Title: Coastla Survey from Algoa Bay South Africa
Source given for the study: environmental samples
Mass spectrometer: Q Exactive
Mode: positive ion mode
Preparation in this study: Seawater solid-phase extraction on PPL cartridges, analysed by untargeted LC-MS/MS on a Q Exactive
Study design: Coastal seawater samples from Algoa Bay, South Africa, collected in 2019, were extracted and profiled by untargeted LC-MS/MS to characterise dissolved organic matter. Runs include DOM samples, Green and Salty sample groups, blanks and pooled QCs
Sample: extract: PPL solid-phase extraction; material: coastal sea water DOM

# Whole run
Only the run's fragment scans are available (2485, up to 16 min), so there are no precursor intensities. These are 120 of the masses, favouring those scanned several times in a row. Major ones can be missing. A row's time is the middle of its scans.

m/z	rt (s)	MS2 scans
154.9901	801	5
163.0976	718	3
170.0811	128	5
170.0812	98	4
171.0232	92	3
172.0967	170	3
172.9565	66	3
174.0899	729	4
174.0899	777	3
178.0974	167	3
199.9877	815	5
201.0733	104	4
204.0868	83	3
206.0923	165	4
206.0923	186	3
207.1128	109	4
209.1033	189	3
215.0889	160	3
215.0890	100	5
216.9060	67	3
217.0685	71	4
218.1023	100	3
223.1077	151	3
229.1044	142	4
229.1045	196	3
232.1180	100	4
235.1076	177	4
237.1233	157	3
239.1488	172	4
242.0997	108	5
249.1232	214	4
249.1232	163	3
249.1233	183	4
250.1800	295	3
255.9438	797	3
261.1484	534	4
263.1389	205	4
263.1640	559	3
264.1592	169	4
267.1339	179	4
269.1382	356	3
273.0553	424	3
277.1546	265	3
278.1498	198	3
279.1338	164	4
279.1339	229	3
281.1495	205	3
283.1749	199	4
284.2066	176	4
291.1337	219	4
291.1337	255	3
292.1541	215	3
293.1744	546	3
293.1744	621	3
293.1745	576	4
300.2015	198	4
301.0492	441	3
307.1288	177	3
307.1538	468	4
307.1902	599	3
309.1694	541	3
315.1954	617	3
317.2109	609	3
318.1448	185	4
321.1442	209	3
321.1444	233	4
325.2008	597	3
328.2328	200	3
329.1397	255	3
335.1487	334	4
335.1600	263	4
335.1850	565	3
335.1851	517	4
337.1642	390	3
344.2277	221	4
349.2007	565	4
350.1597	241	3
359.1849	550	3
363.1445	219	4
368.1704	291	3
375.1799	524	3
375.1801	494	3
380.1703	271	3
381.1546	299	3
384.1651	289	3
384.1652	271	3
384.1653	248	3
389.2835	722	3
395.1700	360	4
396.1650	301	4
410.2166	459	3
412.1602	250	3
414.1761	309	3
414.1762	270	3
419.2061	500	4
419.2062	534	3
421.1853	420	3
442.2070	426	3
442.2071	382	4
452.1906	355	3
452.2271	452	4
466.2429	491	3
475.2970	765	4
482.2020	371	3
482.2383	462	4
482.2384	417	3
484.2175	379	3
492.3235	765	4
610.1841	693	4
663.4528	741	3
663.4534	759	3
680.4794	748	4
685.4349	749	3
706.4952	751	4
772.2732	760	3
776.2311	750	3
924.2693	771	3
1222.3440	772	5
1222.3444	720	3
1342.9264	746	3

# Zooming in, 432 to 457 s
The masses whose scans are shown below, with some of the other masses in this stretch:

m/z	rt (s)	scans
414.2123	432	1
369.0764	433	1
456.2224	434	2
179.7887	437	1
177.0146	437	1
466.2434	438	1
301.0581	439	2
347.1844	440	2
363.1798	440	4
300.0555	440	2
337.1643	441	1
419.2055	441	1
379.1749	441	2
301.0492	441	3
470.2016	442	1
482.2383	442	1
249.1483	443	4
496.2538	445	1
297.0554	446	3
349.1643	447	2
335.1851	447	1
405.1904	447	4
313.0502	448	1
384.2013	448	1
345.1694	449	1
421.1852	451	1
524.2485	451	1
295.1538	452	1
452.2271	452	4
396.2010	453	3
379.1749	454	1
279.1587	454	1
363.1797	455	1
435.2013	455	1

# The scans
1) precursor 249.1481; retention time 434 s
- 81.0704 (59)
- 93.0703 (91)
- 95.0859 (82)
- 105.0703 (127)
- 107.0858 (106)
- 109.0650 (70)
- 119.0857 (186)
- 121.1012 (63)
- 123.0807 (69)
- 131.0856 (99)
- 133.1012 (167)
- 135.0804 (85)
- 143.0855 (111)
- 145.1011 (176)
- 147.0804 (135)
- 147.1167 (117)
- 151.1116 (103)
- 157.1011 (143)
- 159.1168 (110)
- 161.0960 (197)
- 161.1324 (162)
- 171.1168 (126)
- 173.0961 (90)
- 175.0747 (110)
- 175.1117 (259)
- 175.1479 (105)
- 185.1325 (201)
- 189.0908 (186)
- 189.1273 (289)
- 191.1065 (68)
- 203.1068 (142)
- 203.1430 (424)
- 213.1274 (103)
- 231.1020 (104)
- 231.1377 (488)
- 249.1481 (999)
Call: C15H21O3+; most likely C15H20O3 as [M+H]+. No structure assigned.
Assigned peaks: 249.1481: precursor; 231.1377: C15H19O2+ (H2O lost); 213.1274: C15H17O+ (2 H2O lost); 203.1430: C14H19O+ (CH2O2 lost); 203.1068: C13H15O2+ (C2H6O lost); 191.1065: C12H15O2+ (C3H6O lost); 189.1273: C13H17O+ (C2H4O2 lost); 189.0908: C12H13O2+ (C3H8O lost); 185.1325: C14H17+ (CH2O2 + H2O lost); 175.1479: C13H19+ (C2H2O3 lost); 175.1117: C12H15O+ (C3H6O2 lost); 175.0747: C11H11O2+ (C4H10O lost); 171.1168: C13H15+ (C2H6O3 lost); 161.1324: C12H17+ (C3H4O3 lost); 157.1011: C12H13+ (C3H8O3 lost); 151.1116: C10H15O+ (C5H6O2 lost); 147.1167: C11H15+ (C4H6O3 lost); 147.0804: C10H11O+ (C5H10O2 lost); 143.0855: C11H11+ (C4H10O3 lost); 131.0856: C10H11+ (C5H10O3 lost); 119.0857: C9H11+ (C6H10O3 lost); 109.0650: C7H9O+ (C8H12O2 lost); 107.0858: C8H11+ (C7H10O3 lost); 105.0703: C8H9+ (C7H12O3 lost); 95.0859: C7H11+ (C8H10O3 lost); 93.0703: C7H9+ (C8H12O3 lost); 81.0704: C6H9+ (C9H12O3 lost)

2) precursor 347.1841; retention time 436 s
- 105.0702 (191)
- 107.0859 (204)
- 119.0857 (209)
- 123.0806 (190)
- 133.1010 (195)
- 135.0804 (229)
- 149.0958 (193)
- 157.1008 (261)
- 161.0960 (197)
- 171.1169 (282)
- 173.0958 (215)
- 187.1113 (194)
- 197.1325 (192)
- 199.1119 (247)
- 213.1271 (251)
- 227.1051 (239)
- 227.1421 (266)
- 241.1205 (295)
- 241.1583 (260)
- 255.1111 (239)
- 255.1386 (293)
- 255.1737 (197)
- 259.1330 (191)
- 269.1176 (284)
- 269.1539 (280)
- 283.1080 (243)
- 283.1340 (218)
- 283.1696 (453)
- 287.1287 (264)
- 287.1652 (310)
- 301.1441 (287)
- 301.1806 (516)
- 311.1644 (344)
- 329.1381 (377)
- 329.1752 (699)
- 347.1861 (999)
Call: Ion formula C20H27O5+; adduct and structure open.
Assigned peaks: 347.1861: precursor; 329.1752: C20H25O4+ (H2O lost); 311.1644: C20H23O3+ (2 H2O lost); 301.1806: C19H25O3+ (CH2O2 lost); 301.1441: C18H21O4+ (C2H6O lost); 287.1652: C18H23O3+ (C2H4O2 lost); 287.1287: C17H19O4+ (C3H8O lost); 283.1696: C19H23O2+ (CH2O2 + H2O lost); 283.1340: C18H19O3+; 269.1539: C18H21O2+ (C2H6O3 lost); 269.1176: C17H17O3+; 259.1330: C16H19O3+ (C4H8O2 lost); 255.1737: C18H23O+ (C2H4O4 lost); 255.1386: C17H19O2+ (C3H8O3 lost); 241.1583: C17H21O+ (C3H6O4 lost); 213.1271: C15H17O+ (C5H10O4 lost); 199.1119: C14H15O+ (C6H12O4 lost); 197.1325: C15H17+ (C5H10O5 lost); 187.1113: C13H15O+ (C7H12O4 lost); 171.1169: C13H15+ (C7H12O5 lost); 157.1008: C12H13+ (C8H14O5 lost); 149.0958: C10H13O+ (C10H14O4 lost); 119.0857: C9H11+; 107.0859: C8H11+; 105.0702: C8H9+

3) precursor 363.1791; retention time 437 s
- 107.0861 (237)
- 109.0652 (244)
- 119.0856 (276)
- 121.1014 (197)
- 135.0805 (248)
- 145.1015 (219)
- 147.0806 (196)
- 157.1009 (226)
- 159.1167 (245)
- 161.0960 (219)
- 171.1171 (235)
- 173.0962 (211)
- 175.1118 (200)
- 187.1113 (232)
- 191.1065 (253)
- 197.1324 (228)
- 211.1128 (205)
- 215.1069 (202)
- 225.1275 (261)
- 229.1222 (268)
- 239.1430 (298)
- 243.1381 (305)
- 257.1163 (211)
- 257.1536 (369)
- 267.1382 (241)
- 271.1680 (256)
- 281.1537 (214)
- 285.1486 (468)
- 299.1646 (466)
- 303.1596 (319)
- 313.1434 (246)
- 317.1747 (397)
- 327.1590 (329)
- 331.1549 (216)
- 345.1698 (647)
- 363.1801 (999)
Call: Ion formula C20H27O6+; adduct and structure open.
Assigned peaks: 363.1801: precursor; 345.1698: C20H25O5+ (H2O lost); 331.1549: C19H23O5+ (CH4O lost); 327.1590: C20H23O4+ (2 H2O lost); 317.1747: C19H25O4+ (CH2O2 lost); 313.1434: C19H21O4+; 303.1596: C18H23O4+ (C2H4O2 lost); 299.1646: C19H23O3+ (CH2O2 + H2O lost); 285.1486: C18H21O3+ (C2H6O3 lost); 281.1537: C19H21O2+; 267.1382: C18H19O2+; 257.1536: C17H21O2+ (C3H6O4 lost); 243.1381: C16H19O2+ (C4H8O4 lost); 239.1430: C17H19O+ (C3H8O5 lost); 229.1222: C15H17O2+ (C5H10O4 lost); 225.1275: C16H17O+ (C4H10O5 lost); 215.1069: C14H15O2+ (C6H12O4 lost); 211.1128: C15H15O+ (C5H12O5 lost); 197.1324: C15H17+ (C5H10O6 lost); 191.1065: C12H15O2+ (C8H12O4 lost); 187.1113: C13H15O+ (C7H12O5 lost); 175.1118: C12H15O+ (C8H12O5 lost); 171.1171: C13H15+ (C7H12O6 lost); 157.1009: C12H13+; 147.0806: C10H11O+; 119.0856: C9H11+; 109.0652: C7H9O+; 107.0861: C8H11+

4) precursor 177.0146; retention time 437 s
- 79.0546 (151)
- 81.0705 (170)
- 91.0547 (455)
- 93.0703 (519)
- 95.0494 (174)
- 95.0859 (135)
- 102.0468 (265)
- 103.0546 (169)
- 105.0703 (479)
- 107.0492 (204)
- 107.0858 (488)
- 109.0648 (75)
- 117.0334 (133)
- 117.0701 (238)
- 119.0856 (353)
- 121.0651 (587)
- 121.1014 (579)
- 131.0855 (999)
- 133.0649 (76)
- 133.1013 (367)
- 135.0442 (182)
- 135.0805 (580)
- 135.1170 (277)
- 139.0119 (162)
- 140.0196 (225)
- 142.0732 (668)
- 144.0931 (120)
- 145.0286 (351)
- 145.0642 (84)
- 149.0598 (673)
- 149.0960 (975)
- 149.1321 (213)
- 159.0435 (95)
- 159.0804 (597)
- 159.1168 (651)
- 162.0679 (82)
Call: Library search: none. No formula scored well.

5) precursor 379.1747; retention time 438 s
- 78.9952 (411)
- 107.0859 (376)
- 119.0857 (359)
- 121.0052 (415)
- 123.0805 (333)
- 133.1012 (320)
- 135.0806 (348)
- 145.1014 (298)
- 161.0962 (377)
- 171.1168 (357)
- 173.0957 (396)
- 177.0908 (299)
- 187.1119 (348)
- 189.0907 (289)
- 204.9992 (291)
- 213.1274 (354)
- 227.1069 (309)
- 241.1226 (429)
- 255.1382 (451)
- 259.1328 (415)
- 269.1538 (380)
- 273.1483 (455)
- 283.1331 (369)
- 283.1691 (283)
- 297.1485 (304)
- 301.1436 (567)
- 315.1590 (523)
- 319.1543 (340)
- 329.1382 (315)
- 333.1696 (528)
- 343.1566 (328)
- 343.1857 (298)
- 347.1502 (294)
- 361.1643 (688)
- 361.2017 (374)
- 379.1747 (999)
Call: Ion formula C20H27O7+; adduct and structure open.
Assigned peaks: 379.1747: precursor; 361.1643: C20H25O6+ (H2O lost); 347.1502: C19H23O6+ (CH4O lost); 333.1696: C19H25O5+ (CH2O2 lost); 329.1382: C19H21O5+; 319.1543: C18H23O5+ (C2H4O2 lost); 315.1590: C19H23O4+ (CH2O2 + H2O lost); 301.1436: C18H21O4+ (C2H6O3 lost); 297.1485: C19H21O3+; 283.1691: C19H23O2+ (CH4O5 lost); 283.1331: C18H19O3+; 273.1483: C17H21O3+ (C3H6O4 lost); 269.1538: C18H21O2+ (C2H6O5 lost); 259.1328: C16H19O3+ (C4H8O4 lost); 255.1382: C17H19O2+ (C3H8O5 lost); 241.1226: C16H17O2+ (C4H10O5 lost); 227.1069: C15H15O2+ (C5H12O5 lost); 213.1274: C15H17O+ (C5H10O6 lost); 189.0907: C12H13O2+ (C8H14O5 lost); 187.1119: C13H15O+ (C7H12O6 lost); 177.0908: C11H13O2+; 171.1168: C13H15+; 119.0857: C9H11+; 107.0859: C8H11+

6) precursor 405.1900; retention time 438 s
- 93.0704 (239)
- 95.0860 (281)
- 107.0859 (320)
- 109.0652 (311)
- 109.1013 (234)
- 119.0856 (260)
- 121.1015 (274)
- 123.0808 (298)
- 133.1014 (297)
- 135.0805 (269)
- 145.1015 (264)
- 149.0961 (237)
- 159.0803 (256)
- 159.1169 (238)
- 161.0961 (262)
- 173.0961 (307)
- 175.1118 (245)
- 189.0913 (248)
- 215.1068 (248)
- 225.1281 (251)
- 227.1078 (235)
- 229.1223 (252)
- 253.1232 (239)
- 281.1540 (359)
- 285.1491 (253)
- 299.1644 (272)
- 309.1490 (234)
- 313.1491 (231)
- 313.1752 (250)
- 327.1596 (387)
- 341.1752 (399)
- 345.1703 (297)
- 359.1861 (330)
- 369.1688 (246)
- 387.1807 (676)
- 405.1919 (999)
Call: C22H29O7+; most likely C22H28O7 as [M+H]+. No structure assigned.
Assigned peaks: 405.1919: precursor; 387.1807: C22H27O6+ (H2O lost); 369.1688: C22H25O5+ (2 H2O lost); 359.1861: C21H27O5+ (CH2O2 lost); 345.1703: C20H25O5+ (C2H4O2 lost); 341.1752: C21H25O4+ (CH2O2 + H2O lost); 327.1596: C20H23O4+ (C2H6O3 lost); 309.1490: C20H21O3+; 299.1644: C19H23O3+ (C3H6O4 lost); 285.1491: C18H21O3+ (C4H8O4 lost); 281.1540: C19H21O2+ (C3H8O5 lost); 253.1232: C17H17O2+ (C5H12O5 lost); 229.1223: C15H17O2+ (C7H12O5 lost); 227.1078: C15H15O2+ (C7H14O5 lost); 225.1281: C16H17O+ (C6H12O6 lost); 215.1068: C14H15O2+ (C8H14O5 lost); 189.0913: C12H13O2+; 175.1118: C12H15O+; 159.0803: C11H11O+; 149.0961: C10H13O+; 119.0856: C9H11+; 109.1013: C8H13+; 109.0652: C7H9O+; 107.0859: C8H11+; 95.0860: C7H11+; 93.0704: C7H9+

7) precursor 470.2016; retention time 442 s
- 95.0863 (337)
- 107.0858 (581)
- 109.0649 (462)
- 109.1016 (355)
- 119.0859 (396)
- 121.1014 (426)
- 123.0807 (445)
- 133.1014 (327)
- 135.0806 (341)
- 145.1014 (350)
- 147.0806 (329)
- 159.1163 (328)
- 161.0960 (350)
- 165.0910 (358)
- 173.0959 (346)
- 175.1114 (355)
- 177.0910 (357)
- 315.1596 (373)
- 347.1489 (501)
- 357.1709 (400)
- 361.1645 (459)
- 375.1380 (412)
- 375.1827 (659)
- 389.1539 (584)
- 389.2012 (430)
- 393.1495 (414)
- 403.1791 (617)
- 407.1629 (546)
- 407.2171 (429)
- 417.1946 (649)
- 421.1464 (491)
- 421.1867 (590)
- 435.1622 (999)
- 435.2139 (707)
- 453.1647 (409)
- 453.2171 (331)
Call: Best ion formula, uncertain: C22H32NO10+.
Assigned peaks: 361.1645: C20H25O6+ (C2H7NO4 lost); 357.1709: C21H25O5+; 347.1489: C19H23O6+ (C3H9NO4 lost); 315.1596: C19H23O4+ (C3H9NO6 lost); 177.0910: C11H13O2+; 175.1114: C12H15O+; 165.0910: C10H13O2+; 147.0806: C10H11O+; 119.0859: C9H11+; 109.1016: C8H13+; 109.0649: C7H9O+; 107.0858: C8H11+; 95.0863: C7H11+

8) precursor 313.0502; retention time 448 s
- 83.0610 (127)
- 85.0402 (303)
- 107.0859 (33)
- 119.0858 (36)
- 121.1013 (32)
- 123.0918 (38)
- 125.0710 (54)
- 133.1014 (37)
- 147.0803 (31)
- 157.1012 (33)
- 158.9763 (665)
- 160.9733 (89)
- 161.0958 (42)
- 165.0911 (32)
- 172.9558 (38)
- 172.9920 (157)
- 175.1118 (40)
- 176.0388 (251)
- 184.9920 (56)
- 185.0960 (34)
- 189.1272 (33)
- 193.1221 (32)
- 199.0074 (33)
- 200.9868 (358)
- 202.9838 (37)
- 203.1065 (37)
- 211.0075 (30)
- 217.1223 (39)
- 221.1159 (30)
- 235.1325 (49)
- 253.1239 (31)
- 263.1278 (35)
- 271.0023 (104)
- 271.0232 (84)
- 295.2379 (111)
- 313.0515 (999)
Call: C14H15Cl2N2O2+; most likely C14H14Cl2N2O2 as [M+H]+. No structure assigned. Class: Benzene and substituted derivatives.
Assigned peaks: 313.0515: precursor; 211.0075: C11H9Cl2+ (C3H6N2O2 lost); 203.1065: C13H15O2+ (CCl2N2 lost); 200.9868: C9H7Cl2O+ (C5H8N2O lost); 199.0074: C10H9Cl2+ (C4H6N2O2 lost); 185.0960: C13H13O+ (CH2Cl2N2O lost); 184.9920: C9H7Cl2+ (C5H8N2O2 lost); 176.0388: C11H9Cl+•; 175.1118: C12H15O+ (C2Cl2N2O lost); 172.9920: C8H7Cl2+ (C6H8N2O2 lost); 172.9558: C7H3Cl2O+ (C7H12N2O lost); 165.0911: C10H13O2+ (C4H2Cl2N2 lost); 158.9763: C7H5Cl2+ (C7H10N2O2 lost); 157.1012: C12H13+ (C2H2Cl2N2O2 lost); 147.0803: C10H11O+ (C4H4Cl2N2O lost); 125.0710: C6H9N2O+ (C8H6Cl2O lost); 119.0858: C9H11+ (C5H4Cl2N2O2 lost); 107.0859: C8H11+; 85.0402: C3H5N2O+; 83.0610: C4H7N2+

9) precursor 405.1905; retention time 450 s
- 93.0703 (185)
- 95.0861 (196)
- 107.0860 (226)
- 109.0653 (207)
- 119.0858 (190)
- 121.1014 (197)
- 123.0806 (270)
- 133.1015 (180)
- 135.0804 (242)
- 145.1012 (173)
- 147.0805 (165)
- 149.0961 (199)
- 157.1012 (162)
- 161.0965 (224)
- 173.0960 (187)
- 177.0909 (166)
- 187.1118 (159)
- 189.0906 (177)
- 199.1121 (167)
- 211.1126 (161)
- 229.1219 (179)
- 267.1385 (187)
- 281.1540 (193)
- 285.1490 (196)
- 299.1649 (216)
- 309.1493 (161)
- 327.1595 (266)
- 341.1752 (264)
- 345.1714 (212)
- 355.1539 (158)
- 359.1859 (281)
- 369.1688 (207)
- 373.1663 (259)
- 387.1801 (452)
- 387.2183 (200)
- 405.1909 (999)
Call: Ion formula C22H29O7+; adduct and structure open.
Assigned peaks: 405.1909: precursor; 387.1801: C22H27O6+ (H2O lost); 369.1688: C22H25O5+ (2 H2O lost); 359.1859: C21H27O5+ (CH2O2 lost); 355.1539: C21H23O5+; 341.1752: C21H25O4+ (CH2O2 + H2O lost); 327.1595: C20H23O4+ (C2H6O3 lost); 309.1493: C20H21O3+; 299.1649: C19H23O3+ (C3H6O4 lost); 285.1490: C18H21O3+ (C4H8O4 lost); 281.1540: C19H21O2+ (C3H8O5 lost); 267.1385: C18H19O2+ (C4H10O5 lost); 229.1219: C15H17O2+ (C7H12O5 lost); 211.1126: C15H15O+ (C7H14O6 lost); 199.1121: C14H15O+; 189.0906: C12H13O2+; 187.1118: C13H15O+; 177.0909: C11H13O2+; 157.1012: C12H13+; 149.0961: C10H13O+; 147.0805: C10H11O+; 119.0858: C9H11+; 109.0653: C7H9O+; 107.0860: C8H11+; 95.0861: C7H11+; 93.0703: C7H9+

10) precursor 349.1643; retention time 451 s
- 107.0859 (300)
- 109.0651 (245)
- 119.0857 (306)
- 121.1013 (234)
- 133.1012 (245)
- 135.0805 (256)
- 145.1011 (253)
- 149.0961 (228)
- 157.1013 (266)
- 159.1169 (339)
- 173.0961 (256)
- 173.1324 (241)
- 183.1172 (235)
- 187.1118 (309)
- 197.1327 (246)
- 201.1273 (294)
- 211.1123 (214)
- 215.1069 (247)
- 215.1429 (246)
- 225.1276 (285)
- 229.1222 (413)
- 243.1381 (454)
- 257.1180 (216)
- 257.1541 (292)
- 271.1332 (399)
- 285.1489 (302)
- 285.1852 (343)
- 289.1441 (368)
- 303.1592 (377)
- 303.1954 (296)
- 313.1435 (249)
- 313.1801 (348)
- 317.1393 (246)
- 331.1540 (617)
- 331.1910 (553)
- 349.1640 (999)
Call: Ion formula C19H25O6+; adduct and structure open.
Assigned peaks: 349.1640: precursor; 331.1540: C19H23O5+ (H2O lost); 317.1393: C18H21O5+ (CH4O lost); 313.1435: C19H21O4+ (2 H2O lost); 303.1592: C18H23O4+ (CH2O2 lost); 289.1441: C17H21O4+ (C2H4O2 lost); 285.1489: C18H21O3+ (CH2O2 + H2O lost); 271.1332: C17H19O3+ (C2H6O3 lost); 257.1541: C17H21O2+ (C2H4O4 lost); 257.1180: C16H17O3+ (C3H8O3 lost); 243.1381: C16H19O2+ (C3H6O4 lost); 229.1222: C15H17O2+ (C4H8O4 lost); 225.1276: C16H17O+ (C3H8O5 lost); 215.1429: C15H19O+ (C4H6O5 lost); 215.1069: C14H15O2+ (C5H10O4 lost); 211.1123: C15H15O+ (C4H10O5 lost); 201.1273: C14H17O+ (C5H8O5 lost); 197.1327: C15H17+ (C4H8O6 lost); 187.1118: C13H15O+ (C6H10O5 lost); 183.1172: C14H15+ (C5H10O6 lost); 173.1324: C13H17+ (C6H8O6 lost); 157.1013: C12H13+ (C7H12O6 lost); 149.0961: C10H13O+; 119.0857: C9H11+; 109.0651: C7H9O+; 107.0859: C8H11+

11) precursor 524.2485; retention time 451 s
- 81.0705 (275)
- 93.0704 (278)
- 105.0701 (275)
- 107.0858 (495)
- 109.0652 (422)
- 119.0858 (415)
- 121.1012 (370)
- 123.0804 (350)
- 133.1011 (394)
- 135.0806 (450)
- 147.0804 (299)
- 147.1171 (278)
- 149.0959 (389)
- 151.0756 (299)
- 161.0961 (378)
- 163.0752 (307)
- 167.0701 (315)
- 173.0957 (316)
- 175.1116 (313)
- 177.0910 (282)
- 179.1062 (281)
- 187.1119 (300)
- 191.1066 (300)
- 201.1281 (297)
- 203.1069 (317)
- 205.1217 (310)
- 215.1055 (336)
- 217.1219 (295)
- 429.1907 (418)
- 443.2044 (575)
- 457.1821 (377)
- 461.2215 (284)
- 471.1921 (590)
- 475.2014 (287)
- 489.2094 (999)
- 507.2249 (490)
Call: C26H38NO10+; most likely C26H34O10 as [M+NH4]+. No structure assigned.
Assigned peaks: 429.1907: C24H29O7+; 217.1219: C14H17O2+; 205.1217: C13H17O2+; 203.1069: C13H15O2+; 201.1281: C14H17O+; 191.1066: C12H15O2+; 187.1119: C13H15O+; 179.1062: C11H15O2+; 177.0910: C11H13O2+; 175.1116: C12H15O+; 167.0701: C9H11O3+; 163.0752: C10H11O2+; 151.0756: C9H11O2+; 149.0959: C10H13O+; 147.1171: C11H15+; 147.0804: C10H11O+; 119.0858: C9H11+; 109.0652: C7H9O+; 107.0858: C8H11+; 105.0701: C8H9+; 93.0704: C7H9+; 81.0705: C6H9+

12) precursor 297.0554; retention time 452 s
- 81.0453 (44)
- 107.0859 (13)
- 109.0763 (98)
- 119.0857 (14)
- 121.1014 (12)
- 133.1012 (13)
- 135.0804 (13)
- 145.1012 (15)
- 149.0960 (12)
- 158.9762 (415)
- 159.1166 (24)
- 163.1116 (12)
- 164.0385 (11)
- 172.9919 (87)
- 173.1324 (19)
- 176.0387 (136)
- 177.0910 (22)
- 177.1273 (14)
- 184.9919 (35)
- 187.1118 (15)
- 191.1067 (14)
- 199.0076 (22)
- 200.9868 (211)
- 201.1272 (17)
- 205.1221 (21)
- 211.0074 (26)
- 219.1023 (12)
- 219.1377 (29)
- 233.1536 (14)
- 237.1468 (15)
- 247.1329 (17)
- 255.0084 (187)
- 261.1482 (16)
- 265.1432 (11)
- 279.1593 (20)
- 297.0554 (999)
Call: C14H14Cl2N2O, [M+H]+: imazalil or an isomer (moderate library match). C=CCOC(Cn1ccnc1)c1ccc(Cl)cc1Cl.
Assigned peaks: 297.0554: precursor; 255.0084: C11H9Cl2N2O+ (C3H6 lost); 211.0074: C11H9Cl2+ (C3H6N2O lost); 200.9868: C9H7Cl2O+ (C5H8N2 lost); 199.0076: C10H9Cl2+ (C4H6N2O lost); 184.9919: C9H7Cl2+ (C5H8N2O lost); 176.0387: C11H9Cl+•; 172.9919: C8H7Cl2+ (C6H8N2O lost); 158.9762: C7H5Cl2+ (C7H10N2O lost); 109.0763: C6H9N2+ (C8H6Cl2O lost); 81.0453: C4H5N2+

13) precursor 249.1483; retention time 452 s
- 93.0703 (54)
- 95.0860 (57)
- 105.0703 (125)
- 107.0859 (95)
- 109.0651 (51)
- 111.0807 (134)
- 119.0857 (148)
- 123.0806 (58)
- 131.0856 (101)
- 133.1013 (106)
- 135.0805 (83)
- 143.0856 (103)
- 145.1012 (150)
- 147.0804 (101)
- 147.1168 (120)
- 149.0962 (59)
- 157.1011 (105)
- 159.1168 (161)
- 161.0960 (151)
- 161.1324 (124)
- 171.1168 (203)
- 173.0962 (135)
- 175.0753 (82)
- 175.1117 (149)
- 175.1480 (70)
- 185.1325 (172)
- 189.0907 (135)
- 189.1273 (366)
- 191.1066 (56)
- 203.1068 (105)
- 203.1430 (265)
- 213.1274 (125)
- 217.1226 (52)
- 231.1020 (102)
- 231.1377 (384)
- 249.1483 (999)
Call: Ion formula C15H21O3+; adduct and structure open.
Assigned peaks: 249.1483: precursor; 231.1377: C15H19O2+ (H2O lost); 217.1226: C14H17O2+ (CH4O lost); 213.1274: C15H17O+ (2 H2O lost); 203.1430: C14H19O+ (CH2O2 lost); 203.1068: C13H15O2+ (C2H6O lost); 191.1066: C12H15O2+ (C3H6O lost); 189.1273: C13H17O+ (C2H4O2 lost); 189.0907: C12H13O2+ (C3H8O lost); 185.1325: C14H17+ (CH2O2 + H2O lost); 175.1480: C13H19+ (C2H2O3 lost); 175.1117: C12H15O+ (C3H6O2 lost); 175.0753: C11H11O2+ (C4H10O lost); 171.1168: C13H15+ (C2H6O3 lost); 161.1324: C12H17+ (C3H4O3 lost); 157.1011: C12H13+ (C3H8O3 lost); 149.0962: C10H13O+ (C5H8O2 lost); 147.1168: C11H15+ (C4H6O3 lost); 147.0804: C10H11O+ (C5H10O2 lost); 143.0856: C11H11+ (C4H10O3 lost); 131.0856: C10H11+ (C5H10O3 lost); 119.0857: C9H11+ (C6H10O3 lost); 111.0807: C7H11O+ (C8H10O2 lost); 109.0651: C7H9O+ (C8H12O2 lost); 107.0859: C8H11+ (C7H10O3 lost); 105.0703: C8H9+ (C7H12O3 lost); 95.0860: C7H11+ (C8H10O3 lost); 93.0703: C7H9+ (C8H12O3 lost)

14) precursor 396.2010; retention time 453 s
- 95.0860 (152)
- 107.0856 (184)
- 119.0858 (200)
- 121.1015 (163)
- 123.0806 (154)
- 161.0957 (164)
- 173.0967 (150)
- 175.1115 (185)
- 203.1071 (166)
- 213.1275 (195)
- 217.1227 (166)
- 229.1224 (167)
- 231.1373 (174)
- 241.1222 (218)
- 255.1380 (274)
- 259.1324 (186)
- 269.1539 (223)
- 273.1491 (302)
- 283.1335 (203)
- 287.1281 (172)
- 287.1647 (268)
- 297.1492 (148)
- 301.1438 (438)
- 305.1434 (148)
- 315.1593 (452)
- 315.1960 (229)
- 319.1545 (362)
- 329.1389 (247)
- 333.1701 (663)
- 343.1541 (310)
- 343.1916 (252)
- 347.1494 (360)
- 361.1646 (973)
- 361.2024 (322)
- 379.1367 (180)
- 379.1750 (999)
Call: C20H30NO7+; most likely C20H26O7 as [M+NH4]+. No structure assigned.
Assigned peaks: 379.1750: C20H27O7+ (NH3 lost); 361.1646: C20H25O6+ (H2O + NH3 lost); 347.1494: C19H23O6+; 343.1541: C20H23O5+ (2 H2O + NH3 lost); 333.1701: C19H25O5+ (CH5NO2 lost); 329.1389: C19H21O5+; 319.1545: C18H23O5+ (C2H7NO2 lost); 315.1593: C19H23O4+; 301.1438: C18H21O4+; 297.1492: C19H21O3+; 287.1647: C18H23O3+ (C2H7NO4 lost); 287.1281: C17H19O4+; 283.1335: C18H19O3+; 273.1491: C17H21O3+ (C3H9NO4 lost); 269.1539: C18H21O2+; 259.1324: C16H19O3+ (C4H11NO4 lost); 255.1380: C17H19O2+; 231.1373: C15H19O2+ (C5H11NO5 lost); 229.1224: C15H17O2+ (C5H13NO5 lost); 217.1227: C14H17O2+ (C6H13NO5 lost); 213.1275: C15H17O+ (C5H13NO6 lost); 203.1071: C13H15O2+ (C7H15NO5 lost); 175.1115: C12H15O+; 119.0858: C9H11+; 107.0856: C8H11+; 95.0860: C7H11+

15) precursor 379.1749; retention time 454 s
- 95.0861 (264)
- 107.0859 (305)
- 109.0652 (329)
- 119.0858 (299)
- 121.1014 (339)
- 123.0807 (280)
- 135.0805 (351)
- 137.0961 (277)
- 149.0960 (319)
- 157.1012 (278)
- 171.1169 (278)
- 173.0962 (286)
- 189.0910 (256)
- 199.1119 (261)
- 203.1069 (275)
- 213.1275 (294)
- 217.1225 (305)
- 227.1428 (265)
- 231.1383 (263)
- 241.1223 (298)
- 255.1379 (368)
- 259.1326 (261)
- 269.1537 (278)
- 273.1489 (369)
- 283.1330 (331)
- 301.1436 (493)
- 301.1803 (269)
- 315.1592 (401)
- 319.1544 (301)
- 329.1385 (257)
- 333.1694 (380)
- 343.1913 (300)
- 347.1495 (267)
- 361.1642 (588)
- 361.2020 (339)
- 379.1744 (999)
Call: Ion formula C20H27O7+; adduct and structure open.
Assigned peaks: 379.1744: precursor; 361.1642: C20H25O6+ (H2O lost); 347.1495: C19H23O6+ (CH4O lost); 333.1694: C19H25O5+ (CH2O2 lost); 329.1385: C19H21O5+; 319.1544: C18H23O5+ (C2H4O2 lost); 315.1592: C19H23O4+ (CH2O2 + H2O lost); 301.1803: C19H25O3+ (CH2O4 lost); 301.1436: C18H21O4+ (C2H6O3 lost); 283.1330: C18H19O3+; 273.1489: C17H21O3+ (C3H6O4 lost); 269.1537: C18H21O2+ (C2H6O5 lost); 259.1326: C16H19O3+ (C4H8O4 lost); 255.1379: C17H19O2+ (C3H8O5 lost); 241.1223: C16H17O2+ (C4H10O5 lost); 231.1383: C15H19O2+ (C5H8O5 lost); 227.1428: C16H19O+ (C4H8O6 lost); 217.1225: C14H17O2+ (C6H10O5 lost); 213.1275: C15H17O+ (C5H10O6 lost); 203.1069: C13H15O2+ (C7H12O5 lost); 199.1119: C14H15O+ (C6H12O6 lost); 189.0910: C12H13O2+ (C8H14O5 lost); 171.1169: C13H15+; 157.1012: C12H13+; 149.0960: C10H13O+; 137.0961: C9H13O+; 119.0858: C9H11+; 109.0652: C7H9O+; 107.0859: C8H11+; 95.0861: C7H11+

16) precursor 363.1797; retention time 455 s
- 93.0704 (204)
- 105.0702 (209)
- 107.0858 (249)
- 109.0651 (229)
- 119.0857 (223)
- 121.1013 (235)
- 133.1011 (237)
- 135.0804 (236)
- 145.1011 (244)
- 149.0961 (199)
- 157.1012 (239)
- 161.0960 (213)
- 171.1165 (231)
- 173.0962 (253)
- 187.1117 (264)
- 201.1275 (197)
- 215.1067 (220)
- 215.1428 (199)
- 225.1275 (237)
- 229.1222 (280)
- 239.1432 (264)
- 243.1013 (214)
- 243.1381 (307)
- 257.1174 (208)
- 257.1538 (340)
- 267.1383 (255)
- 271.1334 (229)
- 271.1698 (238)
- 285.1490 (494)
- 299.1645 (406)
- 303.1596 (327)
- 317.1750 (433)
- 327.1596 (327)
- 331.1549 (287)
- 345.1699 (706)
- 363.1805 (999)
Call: Ion formula C20H27O6+; adduct and structure open.
Assigned peaks: 363.1805: precursor; 345.1699: C20H25O5+ (H2O lost); 331.1549: C19H23O5+ (CH4O lost); 327.1596: C20H23O4+ (2 H2O lost); 317.1750: C19H25O4+ (CH2O2 lost); 303.1596: C18H23O4+ (C2H4O2 lost); 299.1645: C19H23O3+ (CH2O2 + H2O lost); 285.1490: C18H21O3+ (C2H6O3 lost); 271.1698: C18H23O2+ (C2H4O4 lost); 271.1334: C17H19O3+ (C3H8O3 lost); 267.1383: C18H19O2+; 257.1538: C17H21O2+ (C3H6O4 lost); 257.1174: C16H17O3+ (C4H10O3 lost); 243.1381: C16H19O2+ (C4H8O4 lost); 243.1013: C15H15O3+ (C5H12O3 lost); 239.1432: C17H19O+ (C3H8O5 lost); 229.1222: C15H17O2+ (C5H10O4 lost); 225.1275: C16H17O+ (C4H10O5 lost); 215.1428: C15H19O+ (C5H8O5 lost); 215.1067: C14H15O2+ (C6H12O4 lost); 201.1275: C14H17O+ (C6H10O5 lost); 187.1117: C13H15O+ (C7H12O5 lost); 171.1165: C13H15+ (C7H12O6 lost); 157.1012: C12H13+; 149.0961: C10H13O+; 119.0857: C9H11+; 109.0651: C7H9O+; 107.0858: C8H11+; 105.0702: C8H9+; 93.0704: C7H9+

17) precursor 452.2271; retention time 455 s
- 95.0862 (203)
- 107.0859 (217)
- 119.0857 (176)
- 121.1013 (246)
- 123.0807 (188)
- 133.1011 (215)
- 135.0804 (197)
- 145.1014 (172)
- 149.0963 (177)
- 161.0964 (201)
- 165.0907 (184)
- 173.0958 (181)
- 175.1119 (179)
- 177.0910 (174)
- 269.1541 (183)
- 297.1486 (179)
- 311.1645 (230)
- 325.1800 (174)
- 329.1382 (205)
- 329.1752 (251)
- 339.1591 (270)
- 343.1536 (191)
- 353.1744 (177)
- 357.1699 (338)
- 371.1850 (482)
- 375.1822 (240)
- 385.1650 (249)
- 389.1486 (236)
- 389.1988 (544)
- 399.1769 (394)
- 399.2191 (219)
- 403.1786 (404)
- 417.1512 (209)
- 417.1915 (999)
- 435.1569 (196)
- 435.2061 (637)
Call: C23H34NO8+; most likely C23H30O8 as [M+NH4]+. No structure assigned.
Assigned peaks: 417.1915: C23H29O7+ (H2O + NH3 lost); 385.1650: C22H25O6+; 371.1850: C22H27O5+; 357.1699: C21H25O5+; 353.1744: C22H25O4+; 343.1536: C20H23O5+; 339.1591: C21H23O4+; 329.1752: C20H25O4+ (C3H9NO4 lost); 325.1800: C21H25O3+; 311.1645: C20H23O3+; 269.1541: C18H21O2+ (C5H13NO6 lost); 177.0910: C11H13O2+; 175.1119: C12H15O+; 165.0907: C10H13O2+; 149.0963: C10H13O+; 119.0857: C9H11+; 107.0859: C8H11+; 95.0862: C7H11+

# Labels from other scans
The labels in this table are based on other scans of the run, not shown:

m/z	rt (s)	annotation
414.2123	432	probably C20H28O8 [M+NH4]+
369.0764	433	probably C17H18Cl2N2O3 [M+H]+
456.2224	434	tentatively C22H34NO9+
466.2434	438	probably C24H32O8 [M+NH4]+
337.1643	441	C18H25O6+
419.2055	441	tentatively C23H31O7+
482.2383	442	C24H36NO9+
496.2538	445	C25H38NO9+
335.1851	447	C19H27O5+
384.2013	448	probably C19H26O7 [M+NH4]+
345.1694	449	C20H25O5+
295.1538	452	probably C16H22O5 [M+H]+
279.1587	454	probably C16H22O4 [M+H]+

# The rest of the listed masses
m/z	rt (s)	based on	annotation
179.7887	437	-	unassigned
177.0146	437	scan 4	unassigned
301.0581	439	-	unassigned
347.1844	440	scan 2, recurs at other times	C20H27O5+ (perhaps background, or a peak's tail)
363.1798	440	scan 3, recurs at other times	C20H27O6+ (perhaps background, or a peak's tail)
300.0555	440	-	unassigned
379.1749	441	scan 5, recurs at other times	C20H27O7+ (perhaps background, or a peak's tail)
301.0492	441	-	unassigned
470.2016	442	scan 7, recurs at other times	tentatively C22H32NO10+ (perhaps background, or a peak's tail)
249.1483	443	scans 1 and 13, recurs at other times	probably C15H20O3 [M+H]+ (perhaps background, or a peak's tail)
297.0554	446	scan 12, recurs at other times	tentatively imazalil or an isomer, C14H14Cl2N2O [M+H]+ (perhaps background, or a peak's tail)
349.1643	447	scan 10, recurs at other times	C19H25O6+ (perhaps background, or a peak's tail)
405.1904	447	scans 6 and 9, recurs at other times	probably C22H28O7 [M+H]+ (perhaps background, or a peak's tail)
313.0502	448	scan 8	probably C14H14Cl2N2O2 [M+H]+
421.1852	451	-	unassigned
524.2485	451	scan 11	probably C26H34O10 [M+NH4]+
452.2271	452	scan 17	probably C23H30O8 [M+NH4]+
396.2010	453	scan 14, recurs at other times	probably C20H26O7 [M+NH4]+ (perhaps background, or a peak's tail)
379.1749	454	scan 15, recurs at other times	C20H27O7+ (perhaps background, or a peak's tail)
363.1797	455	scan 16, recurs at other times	C20H27O6+ (perhaps background, or a peak's tail)
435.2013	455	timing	probably [M+H]+ of the molecule that gives 452.2271 (C23H30O8)

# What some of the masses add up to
- At 452 s, 2 masses probably come from one molecule, C23H30O8: 452.2271 [M+NH4]+ and 435.2013 [M+H]+.